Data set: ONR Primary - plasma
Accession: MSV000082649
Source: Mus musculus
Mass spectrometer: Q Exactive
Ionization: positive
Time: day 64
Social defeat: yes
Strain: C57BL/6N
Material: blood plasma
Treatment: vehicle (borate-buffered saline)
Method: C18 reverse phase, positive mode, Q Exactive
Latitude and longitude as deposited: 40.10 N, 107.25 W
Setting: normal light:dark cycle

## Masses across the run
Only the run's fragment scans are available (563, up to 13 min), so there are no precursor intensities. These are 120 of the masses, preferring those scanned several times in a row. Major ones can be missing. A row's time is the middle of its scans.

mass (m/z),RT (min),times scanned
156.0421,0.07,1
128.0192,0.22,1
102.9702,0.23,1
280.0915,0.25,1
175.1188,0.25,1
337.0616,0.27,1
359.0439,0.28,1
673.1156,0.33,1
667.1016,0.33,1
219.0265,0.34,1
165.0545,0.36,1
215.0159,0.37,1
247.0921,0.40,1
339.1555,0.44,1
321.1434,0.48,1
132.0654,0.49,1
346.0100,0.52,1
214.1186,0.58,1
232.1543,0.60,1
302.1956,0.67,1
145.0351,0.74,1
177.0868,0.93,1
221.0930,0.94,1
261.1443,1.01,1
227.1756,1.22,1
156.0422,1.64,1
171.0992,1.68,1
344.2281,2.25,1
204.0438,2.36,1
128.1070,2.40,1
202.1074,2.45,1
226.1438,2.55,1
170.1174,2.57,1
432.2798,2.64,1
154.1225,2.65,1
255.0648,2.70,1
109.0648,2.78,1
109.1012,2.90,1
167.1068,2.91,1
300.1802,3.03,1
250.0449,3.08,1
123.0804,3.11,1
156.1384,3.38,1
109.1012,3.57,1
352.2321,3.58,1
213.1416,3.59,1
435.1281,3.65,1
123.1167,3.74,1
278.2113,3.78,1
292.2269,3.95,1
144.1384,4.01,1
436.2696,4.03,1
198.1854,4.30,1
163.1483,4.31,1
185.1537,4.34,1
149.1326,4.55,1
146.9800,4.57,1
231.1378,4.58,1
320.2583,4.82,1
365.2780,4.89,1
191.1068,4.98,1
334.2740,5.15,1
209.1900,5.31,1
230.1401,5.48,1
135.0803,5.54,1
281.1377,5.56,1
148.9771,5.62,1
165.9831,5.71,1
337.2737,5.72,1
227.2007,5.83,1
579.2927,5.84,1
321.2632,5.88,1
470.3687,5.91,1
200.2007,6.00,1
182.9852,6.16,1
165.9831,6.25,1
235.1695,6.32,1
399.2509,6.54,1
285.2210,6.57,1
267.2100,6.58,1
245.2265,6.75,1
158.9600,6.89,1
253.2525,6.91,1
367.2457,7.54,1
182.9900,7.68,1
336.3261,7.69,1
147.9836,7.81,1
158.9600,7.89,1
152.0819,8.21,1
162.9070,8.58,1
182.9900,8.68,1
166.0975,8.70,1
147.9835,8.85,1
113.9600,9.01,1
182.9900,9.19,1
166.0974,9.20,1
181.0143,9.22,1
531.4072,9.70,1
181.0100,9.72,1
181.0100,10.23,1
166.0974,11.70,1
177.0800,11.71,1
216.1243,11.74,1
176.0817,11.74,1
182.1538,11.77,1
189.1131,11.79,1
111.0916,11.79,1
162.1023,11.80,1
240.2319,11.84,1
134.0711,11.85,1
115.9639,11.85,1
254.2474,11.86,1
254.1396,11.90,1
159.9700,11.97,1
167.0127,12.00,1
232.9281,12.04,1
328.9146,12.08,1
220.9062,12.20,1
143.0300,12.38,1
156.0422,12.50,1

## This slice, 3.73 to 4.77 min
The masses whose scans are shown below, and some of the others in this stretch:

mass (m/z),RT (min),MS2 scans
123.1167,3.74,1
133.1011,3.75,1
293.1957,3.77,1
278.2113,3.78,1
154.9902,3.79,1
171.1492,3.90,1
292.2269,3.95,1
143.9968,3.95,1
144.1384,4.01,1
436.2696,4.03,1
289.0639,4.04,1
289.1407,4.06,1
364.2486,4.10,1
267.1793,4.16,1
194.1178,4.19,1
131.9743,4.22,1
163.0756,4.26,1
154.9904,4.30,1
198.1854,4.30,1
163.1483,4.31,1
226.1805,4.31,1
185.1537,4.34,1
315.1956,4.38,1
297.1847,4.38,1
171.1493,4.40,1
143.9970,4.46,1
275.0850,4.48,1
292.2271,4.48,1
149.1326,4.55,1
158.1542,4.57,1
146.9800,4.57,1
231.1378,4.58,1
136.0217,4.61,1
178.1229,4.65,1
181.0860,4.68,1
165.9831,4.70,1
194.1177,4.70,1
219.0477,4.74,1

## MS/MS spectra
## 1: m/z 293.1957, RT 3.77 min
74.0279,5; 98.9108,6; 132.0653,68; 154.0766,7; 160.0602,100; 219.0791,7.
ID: Best ion formula, uncertain: C14H29O6+. Some main peaks are unassigned, so the spectrum may be mixed.

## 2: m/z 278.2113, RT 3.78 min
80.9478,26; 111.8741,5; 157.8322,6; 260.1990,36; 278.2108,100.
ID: Best ion formula, uncertain: C17H28NO2+.

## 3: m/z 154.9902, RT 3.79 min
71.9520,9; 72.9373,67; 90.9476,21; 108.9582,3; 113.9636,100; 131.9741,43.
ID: Likely inorganic or metal-containing ion.

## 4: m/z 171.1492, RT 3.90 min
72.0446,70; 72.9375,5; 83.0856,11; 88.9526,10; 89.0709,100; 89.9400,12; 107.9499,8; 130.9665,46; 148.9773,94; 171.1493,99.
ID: Tentatively 3-Cyclohexyl-1,1-dimethylurea, CN(C)C(=O)NC1CCCCC1 (C9H18N2O, [M+H]+).
Peak formulas, by exact mass: 72.0446 C3H6NO+ loss of C6H13N | 83.0856 C6H11+ loss of C3H8N2O | 89.0709 C3H9N2O+ loss of C6H10 | 171.1493 precursor
Structure candidates for C9H18N2O [M+H]+, most likely first: 3-Cyclohexyl-1,1-dimethylurea, CN(C)C(=O)NC1CCCCC1: 0.59 | none of these: 0.41

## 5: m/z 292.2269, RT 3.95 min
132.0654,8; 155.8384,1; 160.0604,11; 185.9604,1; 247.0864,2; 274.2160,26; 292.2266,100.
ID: Best ion formula, uncertain: C18H30NO2+.
Peak formulas, by exact mass: 274.2160 C18H28NO+ loss of H2O | 292.2266 precursor

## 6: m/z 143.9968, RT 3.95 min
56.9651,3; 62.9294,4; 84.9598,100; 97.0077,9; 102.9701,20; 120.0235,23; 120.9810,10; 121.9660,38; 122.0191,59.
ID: Likely inorganic or metal-containing ion. A better scan would help confirm this.

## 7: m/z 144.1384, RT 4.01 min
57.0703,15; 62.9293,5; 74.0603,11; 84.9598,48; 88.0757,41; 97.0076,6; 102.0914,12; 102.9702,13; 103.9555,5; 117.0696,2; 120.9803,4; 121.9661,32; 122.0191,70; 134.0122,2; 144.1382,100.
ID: The ion is C8H18NO+.

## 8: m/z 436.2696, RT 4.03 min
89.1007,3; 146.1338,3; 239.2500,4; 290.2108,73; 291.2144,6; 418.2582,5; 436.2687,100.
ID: Likely formula C24H37NO6 ([M+H]+, ion C24H38NO6+).
Peak formulas, by exact mass: 290.2108 C18H28NO2+ | 418.2582 C24H36NO5+ loss of H2O | 436.2687 precursor

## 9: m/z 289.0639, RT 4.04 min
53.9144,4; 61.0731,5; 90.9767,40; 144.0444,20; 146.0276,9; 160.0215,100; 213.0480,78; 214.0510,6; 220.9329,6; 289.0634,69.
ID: Best ion formula, uncertain: C14H13N2O3S+.
Peak formulas, by exact mass: 144.0444 C9H6NO+ | 146.0276 C5H8NO2S+ | 160.0215 C9H6NS+ | 213.0480 C12H9N2S+ loss of C2H4O3 | 289.0634 precursor

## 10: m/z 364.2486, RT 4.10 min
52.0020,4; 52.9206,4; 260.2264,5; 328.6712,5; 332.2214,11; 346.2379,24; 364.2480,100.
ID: Best ion formula, uncertain: C21H34NO4+.
Peak formulas, by exact mass: 332.2214 C20H30NO3+ loss of CH4O | 346.2379 C21H32NO3+ loss of H2O | 364.2480 precursor
Structure candidates for C21H33NO4 [M+H]+, most likely first: Cardiopetalidine, CCN1CC2(C)CCC(O)C34C5CC6CCC(O)(C5C6O)C(O)(CC23)C14: 0.11 | COc1cc2c(cc1OCCCO)CCN1CC(CC(C)C)C(O)CC21: 0.04 | CCN1CC2(C)CCC(O)C34C1C(CC23)C1(O)CC2(OC)CC4C21CO: 0.04 | none of these: 0.81

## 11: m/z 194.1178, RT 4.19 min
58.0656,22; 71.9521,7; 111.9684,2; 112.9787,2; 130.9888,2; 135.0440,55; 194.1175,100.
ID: Tentatively (4-carboxyphenyl)methyl-trimethylazanium, C[N+](C)(C)Cc1ccc(C(=O)O)cc1 (C11H16NO2, [M]+).
Peak formulas, by exact mass: 58.0656 C3H8N+ | 135.0440 C8H7O2+ loss of C3H9N | 194.1175 precursor
Structure candidates for C11H16NO2 [M]+, most likely first: (4-carboxyphenyl)methyl-trimethylazanium, C[N+](C)(C)Cc1ccc(C(=O)O)cc1: 0.57 | (3-carboxyphenyl)methyl-trimethylazanium, C[N+](C)(C)Cc1cccc(C(=O)O)c1: 0.06 | none of these: 0.37

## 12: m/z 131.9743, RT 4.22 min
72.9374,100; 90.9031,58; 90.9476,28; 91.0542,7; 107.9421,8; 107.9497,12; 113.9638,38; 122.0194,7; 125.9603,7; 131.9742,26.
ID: Likely inorganic or metal-containing ion.

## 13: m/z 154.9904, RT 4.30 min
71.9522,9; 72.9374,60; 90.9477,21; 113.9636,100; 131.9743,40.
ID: Likely inorganic or metal-containing ion.

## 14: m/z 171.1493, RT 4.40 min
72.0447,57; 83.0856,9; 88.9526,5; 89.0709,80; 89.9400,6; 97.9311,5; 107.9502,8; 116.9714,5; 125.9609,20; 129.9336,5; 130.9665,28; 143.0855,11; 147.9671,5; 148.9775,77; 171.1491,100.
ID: Tentatively 3-Cyclohexyl-1,1-dimethylurea, CN(C)C(=O)NC1CCCCC1 (C9H18N2O, [M+H]+).
Peak formulas, by exact mass: 72.0447 C3H6NO+ loss of C6H13N | 83.0856 C6H11+ loss of C3H8N2O | 89.0709 C3H9N2O+ loss of C6H10 | 171.1491 precursor
Structure candidates for C9H18N2O [M+H]+, most likely first: 3-Cyclohexyl-1,1-dimethylurea, CN(C)C(=O)NC1CCCCC1: 0.59 | none of these: 0.41

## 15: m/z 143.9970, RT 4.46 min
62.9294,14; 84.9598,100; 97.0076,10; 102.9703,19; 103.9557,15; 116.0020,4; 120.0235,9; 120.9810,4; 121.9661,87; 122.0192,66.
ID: Likely inorganic or metal-containing ion. A better scan would help confirm this.

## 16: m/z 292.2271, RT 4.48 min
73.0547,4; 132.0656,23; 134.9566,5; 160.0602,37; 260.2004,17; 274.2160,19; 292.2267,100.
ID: Best ion formula, uncertain: C18H30NO2+. A better scan would help confirm this.

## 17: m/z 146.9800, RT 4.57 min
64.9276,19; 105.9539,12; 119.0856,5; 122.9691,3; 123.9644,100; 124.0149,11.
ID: Likely inorganic or metal-containing ion.

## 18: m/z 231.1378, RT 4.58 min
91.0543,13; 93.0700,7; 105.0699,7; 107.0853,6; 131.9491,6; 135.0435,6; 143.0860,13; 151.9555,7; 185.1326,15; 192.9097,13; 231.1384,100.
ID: Likely Dehydrocostus lactone, C=C1C(=O)OC2C1CCC(=C)C1CCC(=C)C12 (C15H18O2, [M+H]+).
Peak formulas, by exact mass: 91.0543 C7H7+ | 93.0700 C7H9+ | 105.0699 C8H9+ | 107.0853 C8H11+ | 135.0435 C8H7O2+ loss of C7H12 | 143.0860 C11H11+ loss of C4H8O2 | 185.1326 C14H17+ loss of CH2O2 | 231.1384 precursor
Structure candidates for C15H18O2 [M+H]+, most likely first: Dehydrocostus lactone, C=C1C(=O)OC2C1CCC(=C)C1CCC(=C)C12: 0.75 | none of these: 0.25

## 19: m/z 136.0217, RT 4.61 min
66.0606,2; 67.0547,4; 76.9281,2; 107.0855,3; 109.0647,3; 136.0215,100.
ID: Best ion formula, uncertain: C7H6NS+.

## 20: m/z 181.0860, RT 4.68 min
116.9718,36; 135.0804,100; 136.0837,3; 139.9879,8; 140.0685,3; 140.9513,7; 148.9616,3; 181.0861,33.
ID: Likely formula C10H12O3 ([M+H]+, ion C10H13O3+). A better scan would help confirm this.
Peak formulas, by exact mass: 135.0804 C9H11O+ loss of CH2O2 | 181.0861 precursor

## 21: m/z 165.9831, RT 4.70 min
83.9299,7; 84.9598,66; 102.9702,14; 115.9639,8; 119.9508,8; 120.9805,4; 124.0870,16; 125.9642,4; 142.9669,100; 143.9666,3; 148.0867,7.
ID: Likely inorganic or metal-containing ion.

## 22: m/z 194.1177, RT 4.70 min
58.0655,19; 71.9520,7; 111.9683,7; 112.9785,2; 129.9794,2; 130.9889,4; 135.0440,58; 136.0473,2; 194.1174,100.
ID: Likely formula C11H16NO2 ([M]+, ion C11H16NO2+).
Peak formulas, by exact mass: 58.0655 C3H8N+ | 135.0440 C8H7O2+ loss of C3H9N | 194.1174 precursor
Structure candidates for C11H16NO2 [M]+, most likely first: (4-carboxyphenyl)methyl-trimethylazanium, C[N+](C)(C)Cc1ccc(C(=O)O)cc1: 0.48 | (3-carboxyphenyl)methyl-trimethylazanium, C[N+](C)(C)Cc1cccc(C(=O)O)c1: 0.03 | none of these: 0.49

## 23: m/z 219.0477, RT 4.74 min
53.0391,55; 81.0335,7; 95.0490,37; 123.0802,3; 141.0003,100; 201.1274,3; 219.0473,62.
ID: Likely Diphenylsulfone, O=S(=O)(c1ccccc1)c1ccccc1 (C12H10O2S, [M+H]+).
Peak formulas, by exact mass: 53.0391 C4H5+ | 81.0335 C5H5O+ | 95.0490 C6H7O+ | 141.0003 C6H5O2S+ loss of C6H6 | 219.0473 precursor
Structure candidates for C12H10O2S [M+H]+, most likely first: Diphenylsulfone, O=S(=O)(c1ccccc1)c1ccccc1: 0.88 | none of these: 0.12

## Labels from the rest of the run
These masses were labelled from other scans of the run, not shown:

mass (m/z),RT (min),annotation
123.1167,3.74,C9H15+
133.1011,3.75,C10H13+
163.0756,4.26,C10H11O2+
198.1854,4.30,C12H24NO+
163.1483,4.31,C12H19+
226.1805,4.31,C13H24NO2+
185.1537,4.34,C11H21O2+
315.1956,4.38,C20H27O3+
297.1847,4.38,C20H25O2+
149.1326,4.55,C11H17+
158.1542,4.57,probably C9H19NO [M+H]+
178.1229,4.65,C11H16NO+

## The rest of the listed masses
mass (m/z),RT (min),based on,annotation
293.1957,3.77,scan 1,tentatively C14H29O6+ (the spectrum may be mixed)
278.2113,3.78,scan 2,tentatively C17H28NO2+
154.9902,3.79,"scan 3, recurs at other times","probably an inorganic or metal-containing ion (perhaps background, or a peak's tail)"
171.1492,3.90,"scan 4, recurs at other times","tentatively 3-Cyclohexyl-1,1-dimethylurea, C9H18N2O [M+H]+ (perhaps background, or a peak's tail)"
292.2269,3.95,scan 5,tentatively C18H30NO2+
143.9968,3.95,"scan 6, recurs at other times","probably an inorganic or metal-containing ion (perhaps background, or a peak's tail)"
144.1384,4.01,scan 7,probably C8H18NO+
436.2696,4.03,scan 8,probably C24H37NO6 [M+H]+
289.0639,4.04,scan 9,tentatively C14H13N2O3S+
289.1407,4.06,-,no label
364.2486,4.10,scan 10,tentatively C21H34NO4+
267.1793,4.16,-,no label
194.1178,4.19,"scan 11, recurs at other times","tentatively (4-carboxyphenyl)methyl-trimethylazanium, C11H16NO2 [M]+, usually a lab contaminant (perhaps background, or a peak's tail)"
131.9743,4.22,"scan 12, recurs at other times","probably an inorganic or metal-containing ion (perhaps background, or a peak's tail)"
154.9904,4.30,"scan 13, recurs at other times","probably an inorganic or metal-containing ion (perhaps background, or a peak's tail)"
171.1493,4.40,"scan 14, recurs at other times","tentatively 3-Cyclohexyl-1,1-dimethylurea, C9H18N2O [M+H]+ (perhaps background, or a peak's tail)"
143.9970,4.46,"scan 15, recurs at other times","probably an inorganic or metal-containing ion (perhaps background, or a peak's tail)"
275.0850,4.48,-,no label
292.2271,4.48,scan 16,tentatively C18H30NO2+
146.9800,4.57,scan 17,probably an inorganic or metal-containing ion
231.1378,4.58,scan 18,"likely Dehydrocostus lactone, C15H18O2 [M+H]+"
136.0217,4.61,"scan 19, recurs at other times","tentatively C7H6NS+ (perhaps background, or a peak's tail)"
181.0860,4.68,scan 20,probably C10H12O3 [M+H]+
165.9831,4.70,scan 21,probably an inorganic or metal-containing ion
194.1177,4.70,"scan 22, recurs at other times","probably C11H16NO2 [M]+ (perhaps background, or a peak's tail)"
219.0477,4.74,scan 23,"likely Diphenylsulfone, C12H10O2S [M+H]+, usually a lab contaminant"